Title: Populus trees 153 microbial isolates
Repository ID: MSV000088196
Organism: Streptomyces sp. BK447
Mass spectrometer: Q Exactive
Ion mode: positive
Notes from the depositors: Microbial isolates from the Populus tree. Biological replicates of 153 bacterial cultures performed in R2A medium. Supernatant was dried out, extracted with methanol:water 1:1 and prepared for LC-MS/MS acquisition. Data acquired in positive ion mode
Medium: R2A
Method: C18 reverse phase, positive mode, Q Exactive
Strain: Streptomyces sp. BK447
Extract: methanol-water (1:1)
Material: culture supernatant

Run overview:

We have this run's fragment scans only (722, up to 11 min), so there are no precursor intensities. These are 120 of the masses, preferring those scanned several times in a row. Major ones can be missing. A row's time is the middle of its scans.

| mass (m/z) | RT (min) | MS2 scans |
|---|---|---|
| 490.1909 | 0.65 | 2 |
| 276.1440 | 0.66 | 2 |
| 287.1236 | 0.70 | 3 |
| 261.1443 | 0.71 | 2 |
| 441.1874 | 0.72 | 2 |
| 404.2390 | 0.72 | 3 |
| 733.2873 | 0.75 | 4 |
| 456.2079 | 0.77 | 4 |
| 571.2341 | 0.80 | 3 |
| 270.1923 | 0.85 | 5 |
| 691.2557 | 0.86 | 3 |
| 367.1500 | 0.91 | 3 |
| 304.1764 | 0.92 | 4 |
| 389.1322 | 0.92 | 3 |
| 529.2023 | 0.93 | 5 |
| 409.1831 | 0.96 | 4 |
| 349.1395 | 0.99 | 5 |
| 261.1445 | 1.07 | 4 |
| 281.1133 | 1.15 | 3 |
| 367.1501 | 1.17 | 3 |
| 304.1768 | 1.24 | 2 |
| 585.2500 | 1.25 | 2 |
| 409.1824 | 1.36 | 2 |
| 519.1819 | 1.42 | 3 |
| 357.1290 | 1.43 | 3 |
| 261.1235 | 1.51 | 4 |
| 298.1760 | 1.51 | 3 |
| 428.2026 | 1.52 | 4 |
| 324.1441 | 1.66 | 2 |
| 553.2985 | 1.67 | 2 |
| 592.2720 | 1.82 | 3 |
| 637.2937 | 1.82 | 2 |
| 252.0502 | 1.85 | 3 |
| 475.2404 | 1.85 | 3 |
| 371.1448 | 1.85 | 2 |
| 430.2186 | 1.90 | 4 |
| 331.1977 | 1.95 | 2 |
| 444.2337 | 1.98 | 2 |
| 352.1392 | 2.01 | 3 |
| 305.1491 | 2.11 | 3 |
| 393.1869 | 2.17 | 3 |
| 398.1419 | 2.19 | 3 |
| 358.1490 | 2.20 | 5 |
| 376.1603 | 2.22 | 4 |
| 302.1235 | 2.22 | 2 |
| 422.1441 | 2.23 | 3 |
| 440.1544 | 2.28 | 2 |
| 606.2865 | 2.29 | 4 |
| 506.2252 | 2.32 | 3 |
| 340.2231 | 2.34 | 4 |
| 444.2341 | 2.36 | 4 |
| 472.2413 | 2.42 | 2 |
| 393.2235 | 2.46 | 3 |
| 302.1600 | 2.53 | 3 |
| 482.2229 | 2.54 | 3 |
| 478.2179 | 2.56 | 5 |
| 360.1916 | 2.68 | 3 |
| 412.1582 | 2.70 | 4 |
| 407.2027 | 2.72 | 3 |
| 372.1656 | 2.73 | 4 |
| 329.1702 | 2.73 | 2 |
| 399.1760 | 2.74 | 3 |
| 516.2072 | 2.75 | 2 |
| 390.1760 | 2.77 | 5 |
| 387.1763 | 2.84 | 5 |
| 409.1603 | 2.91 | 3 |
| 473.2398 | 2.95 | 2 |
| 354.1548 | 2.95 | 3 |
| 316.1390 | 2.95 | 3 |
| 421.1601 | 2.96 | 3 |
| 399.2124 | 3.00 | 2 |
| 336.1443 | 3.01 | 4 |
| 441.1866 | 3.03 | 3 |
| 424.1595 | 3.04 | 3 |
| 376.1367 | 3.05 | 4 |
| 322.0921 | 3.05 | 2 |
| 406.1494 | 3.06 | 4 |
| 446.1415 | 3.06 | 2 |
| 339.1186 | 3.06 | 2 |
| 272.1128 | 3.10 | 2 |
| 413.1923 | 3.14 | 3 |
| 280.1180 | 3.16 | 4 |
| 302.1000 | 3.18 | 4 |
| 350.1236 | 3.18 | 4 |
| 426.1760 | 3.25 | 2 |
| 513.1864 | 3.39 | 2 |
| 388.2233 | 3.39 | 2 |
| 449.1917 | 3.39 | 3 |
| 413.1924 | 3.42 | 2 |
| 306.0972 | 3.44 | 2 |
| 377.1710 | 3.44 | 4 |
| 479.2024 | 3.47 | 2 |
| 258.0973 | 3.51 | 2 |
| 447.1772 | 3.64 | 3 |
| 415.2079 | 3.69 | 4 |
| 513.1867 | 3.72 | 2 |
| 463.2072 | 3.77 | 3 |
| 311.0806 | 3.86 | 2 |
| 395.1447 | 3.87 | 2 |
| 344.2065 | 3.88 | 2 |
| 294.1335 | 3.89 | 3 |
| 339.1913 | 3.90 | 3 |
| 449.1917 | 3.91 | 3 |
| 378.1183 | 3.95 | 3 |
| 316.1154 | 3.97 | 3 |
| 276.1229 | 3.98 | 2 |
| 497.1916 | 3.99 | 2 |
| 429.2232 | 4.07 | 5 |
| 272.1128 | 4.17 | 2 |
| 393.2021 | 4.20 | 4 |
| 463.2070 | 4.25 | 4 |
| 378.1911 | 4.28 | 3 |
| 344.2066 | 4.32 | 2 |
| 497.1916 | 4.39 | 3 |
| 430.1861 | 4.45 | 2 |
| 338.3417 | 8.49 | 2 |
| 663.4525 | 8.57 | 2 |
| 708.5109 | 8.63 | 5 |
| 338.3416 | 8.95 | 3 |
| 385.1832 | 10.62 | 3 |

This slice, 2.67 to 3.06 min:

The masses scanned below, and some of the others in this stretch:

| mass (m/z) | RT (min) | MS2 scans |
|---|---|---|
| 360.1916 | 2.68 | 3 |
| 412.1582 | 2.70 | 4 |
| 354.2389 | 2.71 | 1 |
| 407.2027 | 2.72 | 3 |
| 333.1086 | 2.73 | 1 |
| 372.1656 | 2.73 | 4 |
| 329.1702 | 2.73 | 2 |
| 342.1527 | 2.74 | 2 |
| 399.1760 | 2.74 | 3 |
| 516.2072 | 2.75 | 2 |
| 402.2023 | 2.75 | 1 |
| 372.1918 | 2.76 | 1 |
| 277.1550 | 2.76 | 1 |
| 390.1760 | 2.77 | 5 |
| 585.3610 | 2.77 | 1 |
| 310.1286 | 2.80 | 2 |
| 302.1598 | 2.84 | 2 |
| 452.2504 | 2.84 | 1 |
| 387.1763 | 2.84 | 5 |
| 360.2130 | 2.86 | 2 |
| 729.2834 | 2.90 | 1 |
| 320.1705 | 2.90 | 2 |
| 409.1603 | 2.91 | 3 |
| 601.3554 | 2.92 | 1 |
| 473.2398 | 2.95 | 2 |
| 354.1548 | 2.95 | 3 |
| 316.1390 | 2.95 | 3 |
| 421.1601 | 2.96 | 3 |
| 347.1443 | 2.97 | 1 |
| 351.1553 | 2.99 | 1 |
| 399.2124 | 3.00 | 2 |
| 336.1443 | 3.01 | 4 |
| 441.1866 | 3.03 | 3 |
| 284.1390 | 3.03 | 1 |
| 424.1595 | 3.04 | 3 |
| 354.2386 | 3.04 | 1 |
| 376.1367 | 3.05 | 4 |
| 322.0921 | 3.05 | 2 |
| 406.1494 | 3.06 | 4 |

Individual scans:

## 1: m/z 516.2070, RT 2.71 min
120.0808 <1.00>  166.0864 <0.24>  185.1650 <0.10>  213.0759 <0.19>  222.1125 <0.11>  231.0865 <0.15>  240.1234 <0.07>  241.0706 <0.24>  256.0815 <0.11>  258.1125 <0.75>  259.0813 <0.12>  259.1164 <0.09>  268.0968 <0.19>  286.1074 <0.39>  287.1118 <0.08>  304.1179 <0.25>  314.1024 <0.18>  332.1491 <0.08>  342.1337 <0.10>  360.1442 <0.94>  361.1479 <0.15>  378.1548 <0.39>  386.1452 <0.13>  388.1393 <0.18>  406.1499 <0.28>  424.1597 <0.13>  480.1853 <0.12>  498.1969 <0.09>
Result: Likely formula C23H33NO12 ([M+H]+, ion C23H34NO12+). (p = 0.90). Class: Carboxylic acids and derivatives.
Annotated peaks:
  166.0864: C9H12NO2+
  213.0759: C10H13O5+
  222.1125: C12H16NO3+
  231.0865: C10H15O6+
  240.1234: C12H18NO4+
  241.0706: C11H13O6+
  256.0815: C11H14NO6+
  258.1125: C15H16NO3+
  259.0813: C11H15O7+
  268.0968: C16H14NO3+
  304.1179: C16H18NO5+
  332.1491: C18H22NO5+
  378.1548: C19H24NO7+
  386.1452: C17H24NO9+
  388.1393: C20H22NO7+
  406.1499: C20H24NO8+
  424.1597: C20H26NO9+ loss of C3H8O3
  480.1853: C23H30NO10+ loss of 2 H2O
  498.1969: C23H32NO11+ loss of H2O

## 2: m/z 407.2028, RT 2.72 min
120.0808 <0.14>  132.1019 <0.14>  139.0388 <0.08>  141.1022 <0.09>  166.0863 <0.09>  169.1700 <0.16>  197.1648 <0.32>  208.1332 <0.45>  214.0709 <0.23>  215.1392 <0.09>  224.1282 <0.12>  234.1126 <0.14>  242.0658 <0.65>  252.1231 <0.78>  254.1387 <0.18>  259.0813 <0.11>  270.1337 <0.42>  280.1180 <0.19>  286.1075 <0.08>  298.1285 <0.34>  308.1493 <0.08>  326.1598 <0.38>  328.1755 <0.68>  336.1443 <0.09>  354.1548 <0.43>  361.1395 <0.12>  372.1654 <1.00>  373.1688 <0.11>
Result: Best ion formula, uncertain: C17H31N2O9+. Another ion of the same compound would help confirm this. (p = 0.55).
Annotated peaks:
  132.1019: C6H14NO2+
  139.0388: C7H7O3+
  141.1022: C7H13N2O+
  166.0863: C9H12NO2+
  169.1700: C10H21N2+
  197.1648: C11H21N2O+
  208.1332: C12H18NO2+
  214.0709: C9H12NO5+
  215.1392: C10H19N2O3+
  224.1282: C12H18NO3+
  254.1387: C13H20NO4+
  259.0813: C11H15O7+
  270.1337: C13H20NO5+
  280.1180: C14H18NO5+
  298.1285: C14H20NO6+
  308.1493: C16H22NO5+
  326.1598: C16H24NO6+
  328.1755: C16H26NO6+ loss of CH5NO3
  336.1443: C17H22NO6+
  354.1548: C17H24NO7+ loss of 2 H2O + NH3
  372.1654: C17H26NO8+ loss of H2O + NH3

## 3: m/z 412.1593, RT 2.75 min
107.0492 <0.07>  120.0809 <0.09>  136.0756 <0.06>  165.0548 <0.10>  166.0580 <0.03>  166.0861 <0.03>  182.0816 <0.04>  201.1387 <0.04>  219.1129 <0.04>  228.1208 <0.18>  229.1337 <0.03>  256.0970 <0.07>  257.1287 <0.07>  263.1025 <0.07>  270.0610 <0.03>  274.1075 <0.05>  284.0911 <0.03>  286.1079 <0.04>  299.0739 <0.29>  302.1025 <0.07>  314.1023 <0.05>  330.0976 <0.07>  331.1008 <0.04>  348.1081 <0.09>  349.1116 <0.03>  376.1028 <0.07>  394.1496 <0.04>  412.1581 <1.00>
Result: Likely formula C17H27NO9 ([M+Na]+, ion C17H27NNaO9+). Another ion of the same compound would help confirm this. (p = 0.88).
Annotated peaks:
  107.0492: C7H7O+
  136.0756: C8H10NO+
  165.0548: C9H9O3+
  166.0861: C9H12NO2+
  182.0816: C9H12NO3+
  228.1208: C9H19NNaO4+
  256.0970: C15H14NO3+
  270.0610: C11H12NO7+
  274.1075: C15H16NO4+
  284.0911: C16H14NO4+
  286.1079: C16H16NO4+
  299.0739: C11H16NaO8+
  302.1025: C16H16NO5+
  331.1008: C12H20NaO9+ loss of C5H7N
  412.1581: C17H27NNaO9+ precursor

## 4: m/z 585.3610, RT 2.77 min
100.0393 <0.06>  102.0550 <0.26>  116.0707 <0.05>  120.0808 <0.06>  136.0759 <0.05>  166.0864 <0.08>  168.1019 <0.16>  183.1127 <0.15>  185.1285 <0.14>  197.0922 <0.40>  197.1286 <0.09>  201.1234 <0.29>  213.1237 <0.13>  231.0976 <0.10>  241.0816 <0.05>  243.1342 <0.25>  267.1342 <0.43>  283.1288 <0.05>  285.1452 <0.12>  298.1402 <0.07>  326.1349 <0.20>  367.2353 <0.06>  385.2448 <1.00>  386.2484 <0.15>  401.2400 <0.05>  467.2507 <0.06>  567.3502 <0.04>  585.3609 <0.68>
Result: Likely formula C27H48N6O8 ([M+H]+, ion C27H49N6O8+). (p = 0.98). Class: Macrolactams.
Annotated peaks:
  100.0393: C4H6NO2+
  102.0550: C4H8NO2+
  116.0707: C5H10NO2+
  136.0759: C8H10NO+
  166.0864: C9H12NO2+
  168.1019: C9H14NO2+
  183.1127: C9H15N2O2+
  185.1285: C9H17N2O2+
  197.0922: C9H13N2O3+
  197.1286: C10H17N2O2+
  201.1234: C9H17N2O3+
  213.1237: C10H17N2O3+
  231.0976: C9H15N2O5+
  241.0816: C10H13N2O5+
  243.1342: C11H19N2O4+
  267.1342: C13H19N2O4+
  283.1288: C13H19N2O5+
  298.1402: C13H20N3O5+
  326.1349: C14H20N3O6+
  367.2353: C18H31N4O4+
  385.2448: C18H33N4O5+
  401.2400: C18H33N4O6+
  467.2507: C22H35N4O7+
  567.3502: C27H47N6O7+ loss of H2O
  585.3609: C27H49N6O8+ precursor

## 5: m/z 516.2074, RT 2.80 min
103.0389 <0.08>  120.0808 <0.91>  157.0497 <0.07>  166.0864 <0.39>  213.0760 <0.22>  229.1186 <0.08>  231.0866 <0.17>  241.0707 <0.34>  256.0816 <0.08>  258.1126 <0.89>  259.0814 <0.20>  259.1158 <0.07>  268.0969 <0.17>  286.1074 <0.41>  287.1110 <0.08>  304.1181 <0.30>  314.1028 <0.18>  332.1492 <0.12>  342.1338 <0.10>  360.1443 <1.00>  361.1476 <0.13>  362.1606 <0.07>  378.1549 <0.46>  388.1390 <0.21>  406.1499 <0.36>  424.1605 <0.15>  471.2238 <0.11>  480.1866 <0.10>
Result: Likely formula C23H33NO12 ([M+H]+, ion C23H34NO12+). (p = 0.90). Class: Carboxylic acids and derivatives.
Annotated peaks:
  103.0389: C4H7O3+
  157.0497: C7H9O4+
  166.0864: C9H12NO2+
  213.0760: C10H13O5+
  231.0866: C10H15O6+
  241.0707: C11H13O6+
  256.0816: C11H14NO6+
  258.1126: C15H16NO3+
  259.0814: C11H15O7+
  268.0969: C16H14NO3+
  304.1181: C16H18NO5+
  332.1492: C18H22NO5+
  362.1606: C19H24NO6+
  378.1549: C19H24NO7+
  388.1390: C20H22NO7+
  406.1499: C20H24NO8+
  424.1605: C20H26NO9+ loss of C3H8O3
  480.1866: C23H30NO10+ loss of 2 H2O

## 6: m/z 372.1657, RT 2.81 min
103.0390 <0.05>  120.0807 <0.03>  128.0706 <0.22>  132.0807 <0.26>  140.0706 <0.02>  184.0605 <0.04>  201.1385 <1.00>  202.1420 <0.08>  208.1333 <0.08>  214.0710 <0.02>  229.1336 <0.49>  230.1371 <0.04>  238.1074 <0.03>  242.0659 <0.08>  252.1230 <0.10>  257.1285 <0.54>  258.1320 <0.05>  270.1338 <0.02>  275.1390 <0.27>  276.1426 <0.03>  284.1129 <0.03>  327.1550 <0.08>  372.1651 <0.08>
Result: The ion is C17H26NO8+. A better scan would help confirm this. Much of the strong signal is not assigned to this ion.

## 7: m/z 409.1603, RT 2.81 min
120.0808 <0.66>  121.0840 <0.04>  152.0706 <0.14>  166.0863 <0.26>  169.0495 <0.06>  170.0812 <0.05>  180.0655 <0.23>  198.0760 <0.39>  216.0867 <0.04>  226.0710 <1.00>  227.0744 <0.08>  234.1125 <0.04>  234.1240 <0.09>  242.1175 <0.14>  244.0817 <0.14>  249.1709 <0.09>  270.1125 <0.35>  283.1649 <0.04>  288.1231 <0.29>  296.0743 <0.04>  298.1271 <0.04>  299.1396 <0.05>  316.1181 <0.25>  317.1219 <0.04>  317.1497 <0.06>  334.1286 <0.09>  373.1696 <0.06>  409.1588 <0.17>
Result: [M+H]+ of C19H24N2O8; a weak lead is O=C(O)CCCC(=O)NC(CCC(=O)O)C(=O)NC(Cc1ccccc1)C(=O)O or something close to it. (p = 0.51). Class: Carboxylic acids and derivatives.
Annotated peaks:
  152.0706: C8H10NO2+
  166.0863: C9H12NO2+
  169.0495: C8H9O4+
  170.0812: C8H12NO3+
  180.0655: C9H10NO3+
  198.0760: C9H12NO4+
  226.0710: C10H12NO5+
  242.1175: C15H16NO2+
  244.0817: C10H14NO6+
  270.1125: C16H16NO3+
  288.1231: C16H18NO4+
  299.1396: C17H19N2O3+
  316.1181: C17H18NO5+ loss of C2H7NO3
  317.1497: C17H21N2O4+ loss of C2H4O4
  334.1286: C17H20NO6+ loss of C2H5NO2
  409.1588: C19H25N2O8+ precursor

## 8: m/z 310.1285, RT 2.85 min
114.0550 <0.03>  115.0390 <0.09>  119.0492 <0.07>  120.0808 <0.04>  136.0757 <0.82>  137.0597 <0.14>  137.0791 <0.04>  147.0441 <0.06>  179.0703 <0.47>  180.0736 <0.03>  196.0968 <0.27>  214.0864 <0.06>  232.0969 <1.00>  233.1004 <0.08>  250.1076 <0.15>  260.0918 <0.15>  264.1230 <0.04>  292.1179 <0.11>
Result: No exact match. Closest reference: 3-hydroxypentanoyl tyrosine, CCC(O)CC(=O)NC(Cc1ccc(O)cc1)C(=O)O ([M+H]+ 282.1336), shifted by +27.9949 (+CO). Ion C15H20NO6+, neutral C15H19NO6. Treat the relationship as a lead only.
Annotated peaks:
  115.0390: C5H7O3+
  119.0492: C8H7O+
  136.0757: C8H10NO+
  137.0597: C8H9O2+
  147.0441: C9H7O2+
  179.0703: C10H11O3+
  196.0968: C10H14NO3+
  232.0969: C13H14NO3+ loss of C2H6O3
  250.1076: C13H16NO4+ loss of C2H4O2

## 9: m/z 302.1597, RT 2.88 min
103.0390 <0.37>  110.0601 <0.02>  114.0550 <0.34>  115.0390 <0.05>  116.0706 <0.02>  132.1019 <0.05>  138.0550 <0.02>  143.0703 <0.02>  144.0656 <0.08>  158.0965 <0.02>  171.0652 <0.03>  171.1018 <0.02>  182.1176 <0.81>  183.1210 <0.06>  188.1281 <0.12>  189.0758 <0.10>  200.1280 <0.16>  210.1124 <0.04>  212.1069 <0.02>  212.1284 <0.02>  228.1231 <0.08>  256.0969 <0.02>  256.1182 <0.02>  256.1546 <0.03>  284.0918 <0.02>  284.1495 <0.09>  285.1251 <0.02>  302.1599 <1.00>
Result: The ion is C14H24NO6+. (p = 0.99).
Annotated peaks:
  103.0390: C4H7O3+
  114.0550: C5H8NO2+
  115.0390: C5H7O3+
  132.1019: C6H14NO2+
  144.0656: C6H10NO3+
  182.1176: C10H16NO2+
  188.1281: C9H18NO3+
  189.0758: C8H13O5+
  200.1280: C10H18NO3+
  210.1124: C11H16NO3+ loss of C3H8O3
  228.1231: C11H18NO4+ loss of C3H6O2
  284.1495: C14H22NO5+ loss of H2O
  302.1599: C14H24NO6+ precursor

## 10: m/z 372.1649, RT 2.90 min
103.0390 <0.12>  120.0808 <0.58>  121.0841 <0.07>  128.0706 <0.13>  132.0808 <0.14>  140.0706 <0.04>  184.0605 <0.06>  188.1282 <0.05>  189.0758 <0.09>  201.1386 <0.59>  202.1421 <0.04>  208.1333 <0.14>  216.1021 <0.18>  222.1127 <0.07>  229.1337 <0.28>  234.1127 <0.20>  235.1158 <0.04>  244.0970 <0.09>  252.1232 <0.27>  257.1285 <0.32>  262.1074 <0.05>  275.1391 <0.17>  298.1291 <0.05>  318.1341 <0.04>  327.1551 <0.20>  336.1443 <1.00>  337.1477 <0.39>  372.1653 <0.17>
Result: Likely formula C17H25NO8 ([M+H]+, ion C17H26NO8+). (p = 0.94).
Annotated peaks:
  103.0390: C4H7O3+
  128.0706: C6H10NO2+
  132.0808: C9H10N+
  140.0706: C7H10NO2+
  184.0605: C8H10NO4+
  188.1282: C9H18NO3+
  189.0758: C8H13O5+
  208.1333: C12H18NO2+
  222.1127: C12H16NO3+
  234.1127: C13H16NO3+
  244.0970: C14H14NO3+
  252.1232: C13H18NO4+
  262.1074: C14H16NO4+
  298.1291: C14H20NO6+ loss of C3H6O2
  318.1341: C17H20NO5+ loss of 3 H2O
  336.1443: C17H22NO6+ loss of 2 H2O
  372.1653: C17H26NO8+ precursor

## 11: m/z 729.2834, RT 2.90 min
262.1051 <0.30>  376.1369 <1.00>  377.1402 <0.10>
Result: Likely formula C17H23NO7 ([2M+Na]+, ion C34H46N2NaO14+). (p = 0.82). Class: Carboxylic acids and derivatives. Another ion of the same compound would help confirm this.
Annotated peaks:
  262.1051: C12H17NNaO4+
  376.1369: C17H23NNaO7+

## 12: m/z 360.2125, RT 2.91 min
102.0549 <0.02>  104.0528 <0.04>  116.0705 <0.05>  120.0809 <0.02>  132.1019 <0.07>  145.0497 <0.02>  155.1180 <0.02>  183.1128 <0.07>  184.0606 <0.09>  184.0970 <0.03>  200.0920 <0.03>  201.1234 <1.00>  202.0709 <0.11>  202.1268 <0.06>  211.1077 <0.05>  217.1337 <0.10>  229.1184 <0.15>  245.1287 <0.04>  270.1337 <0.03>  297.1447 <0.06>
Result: Likely formula C16H29N3O6 ([M+H]+, ion C16H30N3O6+). (p = 0.96).
Annotated peaks:
  116.0705: C5H10NO2+
  132.1019: C6H14NO2+
  183.1128: C9H15N2O2+
  184.0606: C8H10NO4+
  201.1234: C9H17N2O3+
  202.0709: C8H12NO5+
  211.1077: C10H15N2O3+
  217.1337: C13H17N2O+
  229.1184: C10H17N2O4+
  297.1447: C14H21N2O5+

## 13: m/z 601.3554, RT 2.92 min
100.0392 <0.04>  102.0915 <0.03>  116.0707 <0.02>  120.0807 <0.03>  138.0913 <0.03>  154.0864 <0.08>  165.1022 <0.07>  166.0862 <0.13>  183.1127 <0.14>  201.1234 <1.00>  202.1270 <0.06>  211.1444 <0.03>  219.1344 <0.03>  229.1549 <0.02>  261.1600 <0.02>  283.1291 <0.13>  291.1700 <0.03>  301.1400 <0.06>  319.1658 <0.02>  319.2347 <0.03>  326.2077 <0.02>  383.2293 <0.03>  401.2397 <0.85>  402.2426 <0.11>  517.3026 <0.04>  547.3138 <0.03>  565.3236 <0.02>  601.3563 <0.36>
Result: Level 2: deferrioxamine E | C27H48N6O9 | [M+H]+ | C1(=O)CCC(=O)NCCCCCN(O)C(=O)CCC(=O)NCCCCCN(O)C(=O)CCC(=O)NCCCCCN1O. (Phenylpropanoids and polyketides > Macrolactams).
Annotated peaks:
  100.0392: C4H6NO2+
  102.0915: C5H12NO+
  138.0913: C8H12NO+
  154.0864: C8H12NO2+
  165.1022: C9H13N2O+
  166.0862: C9H12NO2+
  183.1127: C9H15N2O2+
  201.1234: C9H17N2O3+
  219.1344: C9H19N2O4+
  283.1291: C13H19N2O5+
  319.2347: C14H31N4O4+
  401.2397: C18H33N4O6+
  601.3563: C27H49N6O9+ precursor

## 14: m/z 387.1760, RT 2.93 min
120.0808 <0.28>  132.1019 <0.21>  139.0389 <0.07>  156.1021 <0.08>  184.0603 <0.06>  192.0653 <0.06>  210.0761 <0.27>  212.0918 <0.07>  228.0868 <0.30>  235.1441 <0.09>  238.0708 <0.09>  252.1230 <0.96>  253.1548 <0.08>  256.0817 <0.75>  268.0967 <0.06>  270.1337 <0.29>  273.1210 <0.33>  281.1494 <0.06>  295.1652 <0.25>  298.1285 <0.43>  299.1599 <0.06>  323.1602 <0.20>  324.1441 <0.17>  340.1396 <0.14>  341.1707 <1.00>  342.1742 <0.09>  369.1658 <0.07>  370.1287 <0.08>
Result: Likely formula C17H26N2O8 ([M+H]+, ion C17H27N2O8+). (p = 0.95). Class: Carboxylic acids and derivatives.
Annotated peaks:
  132.1019: C6H14NO2+
  139.0389: C7H7O3+
  156.1021: C8H14NO2+
  184.0603: C8H10NO4+
  192.0653: C10H10NO3+
  210.0761: C10H12NO4+
  212.0918: C10H14NO4+
  228.0868: C10H14NO5+
  235.1441: C13H19N2O2+
  238.0708: C11H12NO5+
  252.1230: C13H18NO4+
  253.1548: C13H21N2O3+
  256.0817: C11H14NO6+
  268.0967: C16H14NO3+
  270.1337: C13H20NO5+
  273.1210: C12H19NO6+•
  281.1494: C14H21N2O4+
  295.1652: C15H23N2O4+ loss of C2H4O4
  298.1285: C14H20NO6+ loss of C3H7NO2
  299.1599: C14H23N2O5+ loss of C3H4O3
  323.1602: C16H23N2O5+ loss of CH2O2 + H2O
  324.1441: C16H22NO6+ loss of CH5NO2
  340.1396: C16H22NO7+ loss of CH5NO
  341.1707: C16H25N2O6+ loss of CH2O2
  369.1658: C17H25N2O7+ loss of H2O

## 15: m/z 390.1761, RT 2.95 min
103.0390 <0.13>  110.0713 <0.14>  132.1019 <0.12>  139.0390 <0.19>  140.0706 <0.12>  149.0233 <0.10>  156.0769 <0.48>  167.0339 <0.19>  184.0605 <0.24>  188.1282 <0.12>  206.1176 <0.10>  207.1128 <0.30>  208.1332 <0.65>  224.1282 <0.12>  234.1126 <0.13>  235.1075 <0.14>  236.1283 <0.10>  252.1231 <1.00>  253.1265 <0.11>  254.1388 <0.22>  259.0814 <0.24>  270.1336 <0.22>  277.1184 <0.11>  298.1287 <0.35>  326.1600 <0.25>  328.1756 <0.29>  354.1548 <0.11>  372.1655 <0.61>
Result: Elutes with scan 3, and the two masses fit one molecule, C17H27NO9, as [M+Na]+ there and [M+H]+ here. So this ion is probably C17H28NO9+.
Annotated peaks:
  103.0390: C4H7O3+
  132.1019: C6H14NO2+
  139.0390: C7H7O3+
  140.0706: C7H10NO2+
  149.0233: C8H5O3+
  167.0339: C8H7O4+
  184.0605: C8H10NO4+
  188.1282: C9H18NO3+
  206.1176: C12H16NO2+
  208.1332: C12H18NO2+
  224.1282: C12H18NO3+
  236.1283: C13H18NO3+
  252.1231: C13H18NO4+
  254.1388: C13H20NO4+
  259.0814: C11H15O7+
  270.1336: C13H20NO5+
  298.1287: C14H20NO6+ loss of C3H8O3
  326.1600: C16H24NO6+ loss of CH2O2 + H2O
  328.1756: C16H26NO6+ loss of CH2O3
  354.1548: C17H24NO7+ loss of 2 H2O
  372.1655: C17H26NO8+ loss of H2O

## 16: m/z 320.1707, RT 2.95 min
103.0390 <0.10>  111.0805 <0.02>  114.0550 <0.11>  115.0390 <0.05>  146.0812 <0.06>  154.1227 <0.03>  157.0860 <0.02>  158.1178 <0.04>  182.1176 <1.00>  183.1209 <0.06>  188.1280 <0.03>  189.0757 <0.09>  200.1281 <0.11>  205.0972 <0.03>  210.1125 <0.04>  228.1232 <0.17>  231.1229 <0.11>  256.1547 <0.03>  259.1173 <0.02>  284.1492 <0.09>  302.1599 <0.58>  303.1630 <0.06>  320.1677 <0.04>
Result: Likely formula C14H25NO7 ([M+H]+, ion C14H26NO7+). (p = 0.98). Class: Carboxylic acids and derivatives.
Annotated peaks:
  103.0390: C4H7O3+
  114.0550: C5H8NO2+
  115.0390: C5H7O3+
  146.0812: C6H12NO3+
  158.1178: C8H16NO2+
  182.1176: C10H16NO2+
  189.0757: C8H13O5+
  200.1281: C10H18NO3+
  210.1125: C11H16NO3+
  228.1232: C11H18NO4+ loss of C3H8O3
  231.1229: C11H19O5+ loss of C3H7NO2
  284.1492: C14H22NO5+ loss of 2 H2O
  302.1599: C14H24NO6+ loss of H2O
  320.1677: C14H26NO7+ precursor

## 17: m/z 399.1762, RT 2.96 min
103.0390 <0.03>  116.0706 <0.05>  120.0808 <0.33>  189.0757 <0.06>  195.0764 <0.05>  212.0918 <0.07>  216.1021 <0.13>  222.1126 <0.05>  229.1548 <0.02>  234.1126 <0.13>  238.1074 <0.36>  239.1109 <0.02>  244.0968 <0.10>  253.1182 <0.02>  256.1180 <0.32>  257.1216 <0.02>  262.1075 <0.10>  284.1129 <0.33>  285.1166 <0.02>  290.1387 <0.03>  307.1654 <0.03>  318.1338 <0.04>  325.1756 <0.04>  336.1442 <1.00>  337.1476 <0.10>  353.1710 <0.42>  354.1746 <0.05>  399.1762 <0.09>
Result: Likely formula C18H26N2O8 ([M+H]+, ion C18H27N2O8+). (p = 0.93).
Annotated peaks:
  116.0706: C5H10NO2+
  189.0757: C8H13O5+
  195.0764: C9H11N2O3+
  212.0918: C10H14NO4+
  216.1021: C13H14NO2+
  222.1126: C12H16NO3+
  234.1126: C13H16NO3+
  238.1074: C12H16NO4+
  256.1180: C12H18NO5+
  262.1075: C14H16NO4+
  284.1129: C13H18NO6+
  325.1756: C16H25N2O5+ loss of C2H2O3
  336.1442: C17H22NO6+ loss of CH5NO2
  353.1710: C17H25N2O6+ loss of CH2O2
  399.1762: C18H27N2O8+ precursor

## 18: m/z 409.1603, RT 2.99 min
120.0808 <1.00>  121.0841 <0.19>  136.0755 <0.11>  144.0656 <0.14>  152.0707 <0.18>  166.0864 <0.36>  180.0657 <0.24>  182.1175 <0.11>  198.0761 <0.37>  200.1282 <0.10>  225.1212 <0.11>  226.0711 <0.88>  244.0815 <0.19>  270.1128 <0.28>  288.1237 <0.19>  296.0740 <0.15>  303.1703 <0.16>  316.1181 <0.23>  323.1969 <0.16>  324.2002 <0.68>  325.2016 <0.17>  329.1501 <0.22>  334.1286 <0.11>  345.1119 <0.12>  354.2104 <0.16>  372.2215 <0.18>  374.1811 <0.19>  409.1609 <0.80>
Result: Likely formula C19H24N2O8 ([M+H]+, ion C19H25N2O8+). (p = 0.93).
Annotated peaks:
  136.0755: C8H10NO+
  144.0656: C6H10NO3+
  152.0707: C8H10NO2+
  166.0864: C9H12NO2+
  180.0657: C9H10NO3+
  182.1175: C10H16NO2+
  198.0761: C9H12NO4+
  200.1282: C10H18NO3+
  226.0711: C10H12NO5+
  244.0815: C10H14NO6+
  270.1128: C16H16NO3+
  288.1237: C16H18NO4+
  303.1703: C17H23N2O3+
  316.1181: C17H18NO5+ loss of C2H7NO3
  329.1501: C18H21N2O4+ loss of CH4O4
  334.1286: C17H20NO6+ loss of C2H5NO2
  409.1609: C19H25N2O8+ precursor

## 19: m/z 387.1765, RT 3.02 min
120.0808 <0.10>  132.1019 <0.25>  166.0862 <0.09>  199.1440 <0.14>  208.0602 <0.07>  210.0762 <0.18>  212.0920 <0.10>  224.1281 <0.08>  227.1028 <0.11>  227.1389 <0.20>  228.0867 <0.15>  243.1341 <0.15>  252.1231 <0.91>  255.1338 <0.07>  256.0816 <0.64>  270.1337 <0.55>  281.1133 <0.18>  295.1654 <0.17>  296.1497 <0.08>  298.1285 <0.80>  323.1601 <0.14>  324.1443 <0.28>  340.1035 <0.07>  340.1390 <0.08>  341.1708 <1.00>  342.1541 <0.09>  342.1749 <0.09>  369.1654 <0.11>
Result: Likely formula C17H26N2O8 ([M+H]+, ion C17H27N2O8+). (p = 0.96). Class: Carboxylic acids and derivatives.
Annotated peaks:
  132.1019: C6H14NO2+
  166.0862: C9H12NO2+
  199.1440: C10H19N2O2+
  208.0602: C10H10NO4+
  210.0762: C10H12NO4+
  212.0920: C10H14NO4+
  224.1281: C12H18NO3+
  227.1028: C10H15N2O4+
  227.1389: C11H19N2O3+
  228.0867: C10H14NO5+
  243.1341: C11H19N2O4+
  252.1231: C13H18NO4+
  255.1338: C12H19N2O4+
  256.0816: C11H14NO6+
  270.1337: C13H20NO5+
  281.1133: C13H17N2O5+
  295.1654: C15H23N2O4+ loss of C2H4O4
  296.1497: C15H22NO5+ loss of C2H5NO3
  298.1285: C14H20NO6+ loss of C3H7NO2
  323.1601: C16H23N2O5+ loss of CH2O2 + H2O
  324.1443: C16H22NO6+ loss of CH5NO2
  340.1390: C16H22NO7+ loss of CH5NO
  341.1708: C16H25N2O6+ loss of CH2O2
  342.1541: C16H24NO7+ loss of CH3NO
  369.1654: C17H25N2O7+ loss of H2O

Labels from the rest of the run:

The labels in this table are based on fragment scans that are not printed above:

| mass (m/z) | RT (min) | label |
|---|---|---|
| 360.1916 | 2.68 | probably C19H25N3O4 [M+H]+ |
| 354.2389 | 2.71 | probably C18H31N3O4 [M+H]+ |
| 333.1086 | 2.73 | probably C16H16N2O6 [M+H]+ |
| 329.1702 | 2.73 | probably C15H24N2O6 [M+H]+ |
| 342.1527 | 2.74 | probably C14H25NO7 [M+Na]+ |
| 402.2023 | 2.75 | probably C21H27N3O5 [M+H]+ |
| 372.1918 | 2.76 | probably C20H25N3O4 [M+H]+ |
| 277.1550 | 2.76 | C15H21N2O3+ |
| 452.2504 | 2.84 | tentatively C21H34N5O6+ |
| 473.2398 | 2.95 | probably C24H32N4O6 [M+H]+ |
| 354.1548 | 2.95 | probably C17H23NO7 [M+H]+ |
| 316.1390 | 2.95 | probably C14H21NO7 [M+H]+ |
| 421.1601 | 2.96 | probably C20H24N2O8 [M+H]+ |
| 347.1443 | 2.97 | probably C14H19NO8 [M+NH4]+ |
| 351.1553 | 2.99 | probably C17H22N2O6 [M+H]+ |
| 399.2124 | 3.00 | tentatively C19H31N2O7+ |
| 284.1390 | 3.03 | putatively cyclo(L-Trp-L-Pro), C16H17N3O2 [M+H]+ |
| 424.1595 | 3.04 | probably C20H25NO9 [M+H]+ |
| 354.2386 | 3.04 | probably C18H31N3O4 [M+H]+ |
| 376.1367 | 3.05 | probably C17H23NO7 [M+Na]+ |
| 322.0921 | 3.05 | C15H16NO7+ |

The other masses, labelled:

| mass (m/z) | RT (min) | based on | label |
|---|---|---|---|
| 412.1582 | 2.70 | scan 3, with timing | probably [M+Na]+ of the molecule that gives 390.1760 (C17H27NO9) |
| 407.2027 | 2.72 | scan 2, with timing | probably [M+NH4]+ of the molecule that gives 390.1760 (C17H27NO9) |
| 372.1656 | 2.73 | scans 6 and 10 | probably C17H25NO8 [M+H]+ |
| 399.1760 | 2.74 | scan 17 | probably C18H26N2O8 [M+H]+ |
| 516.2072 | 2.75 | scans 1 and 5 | probably C23H33NO12 [M+H]+ |
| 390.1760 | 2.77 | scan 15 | probably C17H27NO9 [M+H]+ |
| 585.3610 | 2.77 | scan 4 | probably C27H48N6O8 [M+H]+ |
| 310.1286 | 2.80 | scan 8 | probably C15H19NO6 [M+H]+ |
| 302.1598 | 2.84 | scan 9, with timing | probably [M+H-H2O]+ of the molecule that gives 320.1705 (C14H25NO7) |
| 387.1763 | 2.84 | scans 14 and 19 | probably C17H26N2O8 [M+H]+ |
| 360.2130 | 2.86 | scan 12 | probably C16H29N3O6 [M+H]+ |
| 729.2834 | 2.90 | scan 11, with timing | probably [2M+Na]+ of the molecule that gives 354.1548 (C17H23NO7) |
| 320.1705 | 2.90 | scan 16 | probably C14H25NO7 [M+H]+ |
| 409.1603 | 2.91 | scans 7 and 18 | tentatively O=C(O)CCCC(=O)NC(CCC(=O)O)C(=O)NC(Cc1ccccc1)C(=O)O or an isomer, C19H24N2O8 [M+H]+ |
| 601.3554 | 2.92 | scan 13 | putatively deferrioxamine E, C27H48N6O9 [M+H]+ |
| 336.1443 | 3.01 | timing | probably [M+H-H2O]+ of the molecule that gives 354.1548 (C17H23NO7) |
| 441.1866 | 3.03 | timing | probably [M+NH4]+ of the molecule that gives 424.1595 (C20H25NO9) |
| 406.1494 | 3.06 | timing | probably [M+H-H2O]+ of the molecule that gives 424.1595 (C20H25NO9) |

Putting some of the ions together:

- At 2.77 min, 3 masses probably come from one molecule, C17H27NO9: 390.1760 [M+H]+, 412.1582 [M+Na]+ and 407.2027 [M+NH4]+.
- At 2.90 min, 2 masses probably come from one molecule, C14H25NO7: 320.1705 [M+H]+ and 302.1598 [M+H-H2O]+.
- At 2.95 min, 3 masses probably come from one molecule, C17H23NO7: 354.1548 [M+H]+, 336.1443 [M+H-H2O]+ and 729.2834 [2M+Na]+.
- At 3.04 min, 3 masses probably come from one molecule, C20H25NO9: 424.1595 [M+H]+, 441.1866 [M+NH4]+ and 406.1494 [M+H-H2O]+.